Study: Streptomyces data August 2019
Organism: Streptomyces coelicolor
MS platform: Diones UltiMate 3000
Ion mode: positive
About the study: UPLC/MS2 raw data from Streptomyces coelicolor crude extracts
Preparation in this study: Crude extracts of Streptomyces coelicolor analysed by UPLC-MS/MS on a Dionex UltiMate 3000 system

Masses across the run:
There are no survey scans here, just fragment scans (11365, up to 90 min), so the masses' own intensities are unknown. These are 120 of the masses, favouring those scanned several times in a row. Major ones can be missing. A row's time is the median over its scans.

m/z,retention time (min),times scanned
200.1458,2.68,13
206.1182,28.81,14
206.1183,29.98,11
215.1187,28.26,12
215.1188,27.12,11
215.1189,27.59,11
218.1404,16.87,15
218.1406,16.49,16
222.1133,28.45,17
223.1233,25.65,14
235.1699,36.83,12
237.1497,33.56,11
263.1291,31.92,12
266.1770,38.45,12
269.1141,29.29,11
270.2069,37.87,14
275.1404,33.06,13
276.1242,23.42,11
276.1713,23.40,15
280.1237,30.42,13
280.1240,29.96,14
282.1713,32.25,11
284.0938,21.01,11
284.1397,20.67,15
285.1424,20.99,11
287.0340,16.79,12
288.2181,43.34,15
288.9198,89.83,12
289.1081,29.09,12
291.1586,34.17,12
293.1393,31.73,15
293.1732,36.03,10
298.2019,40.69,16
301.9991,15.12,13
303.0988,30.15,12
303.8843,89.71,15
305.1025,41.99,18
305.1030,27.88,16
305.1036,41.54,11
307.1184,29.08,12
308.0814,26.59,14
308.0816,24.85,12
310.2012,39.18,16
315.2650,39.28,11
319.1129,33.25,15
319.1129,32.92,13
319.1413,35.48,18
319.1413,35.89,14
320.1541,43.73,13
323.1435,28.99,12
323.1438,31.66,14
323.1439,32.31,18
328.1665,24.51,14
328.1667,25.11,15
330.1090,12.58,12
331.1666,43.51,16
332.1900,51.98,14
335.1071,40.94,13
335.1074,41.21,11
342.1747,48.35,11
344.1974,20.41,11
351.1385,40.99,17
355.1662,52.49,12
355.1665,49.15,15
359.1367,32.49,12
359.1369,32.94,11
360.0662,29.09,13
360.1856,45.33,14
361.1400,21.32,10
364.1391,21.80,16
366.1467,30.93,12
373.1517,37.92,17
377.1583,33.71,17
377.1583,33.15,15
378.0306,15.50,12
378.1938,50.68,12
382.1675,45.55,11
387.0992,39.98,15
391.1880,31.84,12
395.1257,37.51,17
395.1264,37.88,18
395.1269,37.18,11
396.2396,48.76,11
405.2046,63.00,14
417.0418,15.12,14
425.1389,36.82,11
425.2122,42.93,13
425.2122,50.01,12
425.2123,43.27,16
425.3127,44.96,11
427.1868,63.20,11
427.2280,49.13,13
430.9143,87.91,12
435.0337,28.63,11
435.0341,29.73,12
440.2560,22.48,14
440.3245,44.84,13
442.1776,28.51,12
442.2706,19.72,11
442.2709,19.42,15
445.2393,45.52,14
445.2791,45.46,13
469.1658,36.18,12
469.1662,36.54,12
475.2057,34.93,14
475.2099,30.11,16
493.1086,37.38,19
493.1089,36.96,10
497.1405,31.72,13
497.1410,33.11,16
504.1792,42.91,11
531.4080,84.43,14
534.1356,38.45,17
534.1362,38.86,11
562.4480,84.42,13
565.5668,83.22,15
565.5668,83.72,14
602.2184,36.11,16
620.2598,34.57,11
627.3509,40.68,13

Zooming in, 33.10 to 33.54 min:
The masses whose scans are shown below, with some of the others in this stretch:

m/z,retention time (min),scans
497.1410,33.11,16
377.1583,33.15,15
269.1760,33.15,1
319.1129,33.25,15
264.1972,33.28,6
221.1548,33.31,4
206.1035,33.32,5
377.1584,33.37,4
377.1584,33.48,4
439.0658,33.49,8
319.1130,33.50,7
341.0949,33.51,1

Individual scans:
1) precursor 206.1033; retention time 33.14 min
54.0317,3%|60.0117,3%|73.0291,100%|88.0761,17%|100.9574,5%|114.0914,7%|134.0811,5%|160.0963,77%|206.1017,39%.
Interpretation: Likely formula C8H15NO5 ([M+H]+, ion C8H16NO5+).
Candidates for C8H15NO5 [M+H]+, with the chance of each:
- O=COCCN(CCO)CCOC=O (in silico), p=0.12
- something else, p=0.88
Peak formulas, by exact mass:
- 206.1017 = precursor
- 160.0963 = C7H14NO3+
- 134.0811 = C5H12NO3+
- 114.0914 = C6H12NO+
- 88.0761 = C4H10NO+
- 73.0291 = C3H5O2+

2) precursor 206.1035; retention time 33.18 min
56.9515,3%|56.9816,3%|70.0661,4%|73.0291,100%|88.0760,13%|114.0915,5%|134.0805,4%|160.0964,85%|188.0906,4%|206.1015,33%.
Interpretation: Likely formula C8H15NO5 ([M+H]+, ion C8H16NO5+).
Candidates for C8H15NO5 [M+H]+, with the chance of each:
- O=COCCN(CCO)CCOC=O (in silico), p=0.12
- something else, p=0.88
Peak formulas, by exact mass:
- 206.1015 = precursor
- 188.0906 = C8H14NO4+
- 160.0964 = C7H14NO3+
- 134.0805 = C5H12NO3+
- 114.0915 = C6H12NO+
- 88.0760 = C4H10NO+
- 73.0291 = C3H5O2+
- 70.0661 = C4H8N+

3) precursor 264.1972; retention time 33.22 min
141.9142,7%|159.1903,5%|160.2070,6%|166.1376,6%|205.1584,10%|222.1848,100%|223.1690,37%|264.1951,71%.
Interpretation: The ion is C16H26NO2+.
Peak formulas, by exact mass:
- 264.1951 = precursor
- 223.1690 = C14H23O2+
- 222.1848 = C14H24NO+
- 205.1584 = C14H21O+

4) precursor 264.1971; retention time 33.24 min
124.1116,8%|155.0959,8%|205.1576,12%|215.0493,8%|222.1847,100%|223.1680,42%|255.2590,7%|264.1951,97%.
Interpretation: The ion is C16H26NO2+.
Peak formulas, by exact mass:
- 264.1951 = precursor
- 223.1680 = C14H23O2+
- 222.1847 = C14H24NO+
- 205.1576 = C14H21O+
- 124.1116 = C8H14N+

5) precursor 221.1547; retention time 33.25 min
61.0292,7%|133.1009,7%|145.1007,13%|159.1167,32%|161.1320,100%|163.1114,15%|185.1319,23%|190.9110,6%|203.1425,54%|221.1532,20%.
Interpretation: The ion is C14H21O2+.
Peak formulas, by exact mass:
- 221.1532 = precursor
- 203.1425 = C14H19O+
- 185.1319 = C14H17+
- 163.1114 = C11H15O+
- 161.1320 = C12H17+
- 159.1167 = C12H15+
- 145.1007 = C11H13+
- 133.1009 = C10H13+
- 61.0292 = C2H5O2+

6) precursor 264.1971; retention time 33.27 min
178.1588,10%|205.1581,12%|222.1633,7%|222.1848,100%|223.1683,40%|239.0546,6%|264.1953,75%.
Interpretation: The ion is C16H26NO2+.
Peak formulas, by exact mass:
- 264.1953 = precursor
- 223.1683 = C14H23O2+
- 222.1848 = C14H24NO+
- 205.1581 = C14H21O+
- 178.1588 = C12H20N+

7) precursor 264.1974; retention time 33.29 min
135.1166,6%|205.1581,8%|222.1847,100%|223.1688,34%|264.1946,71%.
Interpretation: The ion is C16H26NO2+.
Peak formulas, by exact mass:
- 264.1946 = precursor
- 223.1688 = C14H23O2+
- 222.1847 = C14H24NO+
- 205.1581 = C14H21O+
- 135.1166 = C10H15+

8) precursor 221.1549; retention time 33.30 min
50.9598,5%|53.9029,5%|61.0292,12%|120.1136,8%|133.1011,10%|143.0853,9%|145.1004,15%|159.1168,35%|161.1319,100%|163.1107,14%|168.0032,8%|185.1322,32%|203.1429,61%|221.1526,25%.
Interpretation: The ion is C14H21O2+.
Peak formulas, by exact mass:
- 221.1526 = precursor
- 203.1429 = C14H19O+
- 185.1322 = C14H17+
- 163.1107 = C11H15O+
- 161.1319 = C12H17+
- 159.1168 = C12H15+
- 145.1004 = C11H13+
- 143.0853 = C11H11+
- 133.1011 = C10H13+
- 61.0292 = C2H5O2+

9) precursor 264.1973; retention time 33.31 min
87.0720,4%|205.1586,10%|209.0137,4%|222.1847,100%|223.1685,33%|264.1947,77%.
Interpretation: The ion is C16H26NO2+.
Peak formulas, by exact mass:
- 264.1947 = precursor
- 223.1685 = C14H23O2+
- 222.1847 = C14H24NO+
- 205.1586 = C14H21O+

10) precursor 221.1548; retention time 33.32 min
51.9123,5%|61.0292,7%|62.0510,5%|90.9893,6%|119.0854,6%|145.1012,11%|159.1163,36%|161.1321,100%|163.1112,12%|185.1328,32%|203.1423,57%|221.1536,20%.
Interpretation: The ion is C14H21O2+.
Peak formulas, by exact mass:
- 221.1536 = precursor
- 203.1423 = C14H19O+
- 185.1328 = C14H17+
- 163.1112 = C11H15O+
- 161.1321 = C12H17+
- 159.1163 = C12H15+
- 145.1012 = C11H13+
- 119.0854 = C9H11+
- 61.0292 = C2H5O2+

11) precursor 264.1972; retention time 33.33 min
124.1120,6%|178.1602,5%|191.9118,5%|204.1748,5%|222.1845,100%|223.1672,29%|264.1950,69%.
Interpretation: Likely formula C16H25NO2 ([M+H]+, ion C16H26NO2+).
Peak formulas, by exact mass:
- 264.1950 = precursor
- 223.1672 = C14H23O2+
- 222.1845 = C14H24NO+
- 204.1748 = C14H22N+
- 178.1602 = C12H20N+
- 124.1120 = C8H14N+

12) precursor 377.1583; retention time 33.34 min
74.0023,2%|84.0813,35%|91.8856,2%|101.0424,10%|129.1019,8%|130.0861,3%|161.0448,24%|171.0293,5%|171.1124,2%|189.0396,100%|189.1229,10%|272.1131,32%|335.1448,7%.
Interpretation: Likely formula C16H28N2O4S2 ([M+H]+, ion C16H29N2O4S2+).
Candidates for C16H28N2O4S2 [M+H]+, with the chance of each:
- CC(=O)NC(CCCCNC(=O)CCCCC1CCSS1)C(=O)O (in silico), p=0.22
- something else, p=0.78
Peak formulas, by exact mass:
- 335.1448 = C14H27N2O3S2+
- 272.1131 = C13H22NOS2+
- 189.1229 = C8H17N2O3+
- 189.0396 = C8H13OS2+
- 171.0293 = C8H11S2+
- 161.0448 = C7H13S2+
- 129.1019 = C6H13N2O+
- 101.0424 = C5H9S+
- 84.0813 = C5H10N+

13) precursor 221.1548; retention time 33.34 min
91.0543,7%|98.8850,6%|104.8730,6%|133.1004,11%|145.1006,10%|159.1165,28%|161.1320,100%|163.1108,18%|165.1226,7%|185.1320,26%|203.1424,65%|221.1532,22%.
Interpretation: The ion is C14H21O2+.
Peak formulas, by exact mass:
- 221.1532 = precursor
- 203.1424 = C14H19O+
- 185.1320 = C14H17+
- 163.1108 = C11H15O+
- 161.1320 = C12H17+
- 159.1165 = C12H15+
- 145.1006 = C11H13+
- 133.1004 = C10H13+
- 91.0543 = C7H7+

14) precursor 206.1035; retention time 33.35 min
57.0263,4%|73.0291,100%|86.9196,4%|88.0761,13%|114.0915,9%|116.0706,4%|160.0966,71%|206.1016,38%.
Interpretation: Likely formula C8H15NO5 ([M+H]+, ion C8H16NO5+).
Candidates for C8H15NO5 [M+H]+, with the chance of each:
- O=COCCN(CCO)CCOC=O (in silico), p=0.12
- something else, p=0.88
Peak formulas, by exact mass:
- 206.1016 = precursor
- 160.0966 = C7H14NO3+
- 116.0706 = C5H10NO2+
- 114.0915 = C6H12NO+
- 88.0761 = C4H10NO+
- 73.0291 = C3H5O2+

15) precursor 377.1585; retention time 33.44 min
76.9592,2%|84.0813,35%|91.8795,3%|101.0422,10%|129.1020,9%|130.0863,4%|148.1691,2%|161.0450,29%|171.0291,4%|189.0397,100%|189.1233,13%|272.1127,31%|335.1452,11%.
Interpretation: Likely formula C16H28N2O4S2 ([M+H]+, ion C16H29N2O4S2+).
Candidates for C16H28N2O4S2 [M+H]+, with the chance of each:
- CC(=O)NC(CCCCNC(=O)CCCCC1CCSS1)C(=O)O (in silico), p=0.22
- something else, p=0.78
Peak formulas, by exact mass:
- 335.1452 = C14H27N2O3S2+
- 272.1127 = C13H22NOS2+
- 189.1233 = C8H17N2O3+
- 189.0397 = C8H13OS2+
- 161.0450 = C7H13S2+
- 130.0863 = C6H12NO2+
- 129.1020 = C6H13N2O+
- 101.0422 = C5H9S+
- 84.0813 = C5H10N+

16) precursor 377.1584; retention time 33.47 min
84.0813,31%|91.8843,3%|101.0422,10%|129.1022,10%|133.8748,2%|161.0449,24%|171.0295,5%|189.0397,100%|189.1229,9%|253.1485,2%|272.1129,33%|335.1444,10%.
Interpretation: Likely formula C16H28N2O4S2 ([M+H]+, ion C16H29N2O4S2+).
Candidates for C16H28N2O4S2 [M+H]+, with the chance of each:
- CC(=O)NC(CCCCNC(=O)CCCCC1CCSS1)C(=O)O (in silico), p=0.22
- something else, p=0.78
Peak formulas, by exact mass:
- 335.1444 = C14H27N2O3S2+
- 272.1129 = C13H22NOS2+
- 189.1229 = C8H17N2O3+
- 189.0397 = C8H13OS2+
- 171.0295 = C8H11S2+
- 161.0449 = C7H13S2+
- 129.1022 = C6H13N2O+
- 101.0422 = C5H9S+
- 84.0813 = C5H10N+

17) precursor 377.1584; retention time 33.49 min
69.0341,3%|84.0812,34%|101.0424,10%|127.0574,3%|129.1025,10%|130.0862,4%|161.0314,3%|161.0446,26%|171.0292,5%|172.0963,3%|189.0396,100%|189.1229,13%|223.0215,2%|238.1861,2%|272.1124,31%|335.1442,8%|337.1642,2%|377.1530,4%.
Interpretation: Likely formula C16H28N2O4S2 ([M+H]+, ion C16H29N2O4S2+).
Candidates for C16H28N2O4S2 [M+H]+, with the chance of each:
- CC(=O)NC(CCCCNC(=O)CCCCC1CCSS1)C(=O)O (in silico), p=0.22
- something else, p=0.78
Peak formulas, by exact mass:
- 377.1530 = precursor
- 335.1442 = C14H27N2O3S2+
- 189.1229 = C8H17N2O3+
- 189.0396 = C8H13OS2+
- 171.0292 = C8H11S2+
- 161.0446 = C7H13S2+
- 129.1025 = C6H13N2O+
- 101.0424 = C5H9S+
- 84.0812 = C5H10N+

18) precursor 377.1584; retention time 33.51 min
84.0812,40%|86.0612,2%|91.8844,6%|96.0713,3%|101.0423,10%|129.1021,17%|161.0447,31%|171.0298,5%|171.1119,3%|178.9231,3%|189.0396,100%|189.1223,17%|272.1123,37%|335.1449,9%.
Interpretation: Likely formula C16H28N2O4S2 ([M+H]+, ion C16H29N2O4S2+).
Candidates for C16H28N2O4S2 [M+H]+, with the chance of each:
- CC(=O)NC(CCCCNC(=O)CCCCC1CCSS1)C(=O)O (in silico), p=0.22
- something else, p=0.78
Peak formulas, by exact mass:
- 335.1449 = C14H27N2O3S2+
- 189.1223 = C8H17N2O3+
- 189.0396 = C8H13OS2+
- 171.0298 = C8H11S2+
- 161.0447 = C7H13S2+
- 129.1021 = C6H13N2O+
- 101.0423 = C5H9S+
- 84.0812 = C5H10N+

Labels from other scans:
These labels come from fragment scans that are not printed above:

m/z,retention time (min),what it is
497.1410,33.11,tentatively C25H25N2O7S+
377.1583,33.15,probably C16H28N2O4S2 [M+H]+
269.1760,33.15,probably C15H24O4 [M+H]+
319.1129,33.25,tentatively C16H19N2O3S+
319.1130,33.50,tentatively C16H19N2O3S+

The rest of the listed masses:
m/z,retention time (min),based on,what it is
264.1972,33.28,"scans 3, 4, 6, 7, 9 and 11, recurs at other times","probably C16H25NO2 [M+H]+ (perhaps background, or a peak's tail)"
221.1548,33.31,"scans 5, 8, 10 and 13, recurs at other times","C14H21O2+ (perhaps background, or a peak's tail)"
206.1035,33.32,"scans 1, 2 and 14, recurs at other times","probably C8H15NO5 [M+H]+ (perhaps background, or a peak's tail)"
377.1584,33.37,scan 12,probably C16H28N2O4S2 [M+H]+
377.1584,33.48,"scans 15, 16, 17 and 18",probably C16H28N2O4S2 [M+H]+
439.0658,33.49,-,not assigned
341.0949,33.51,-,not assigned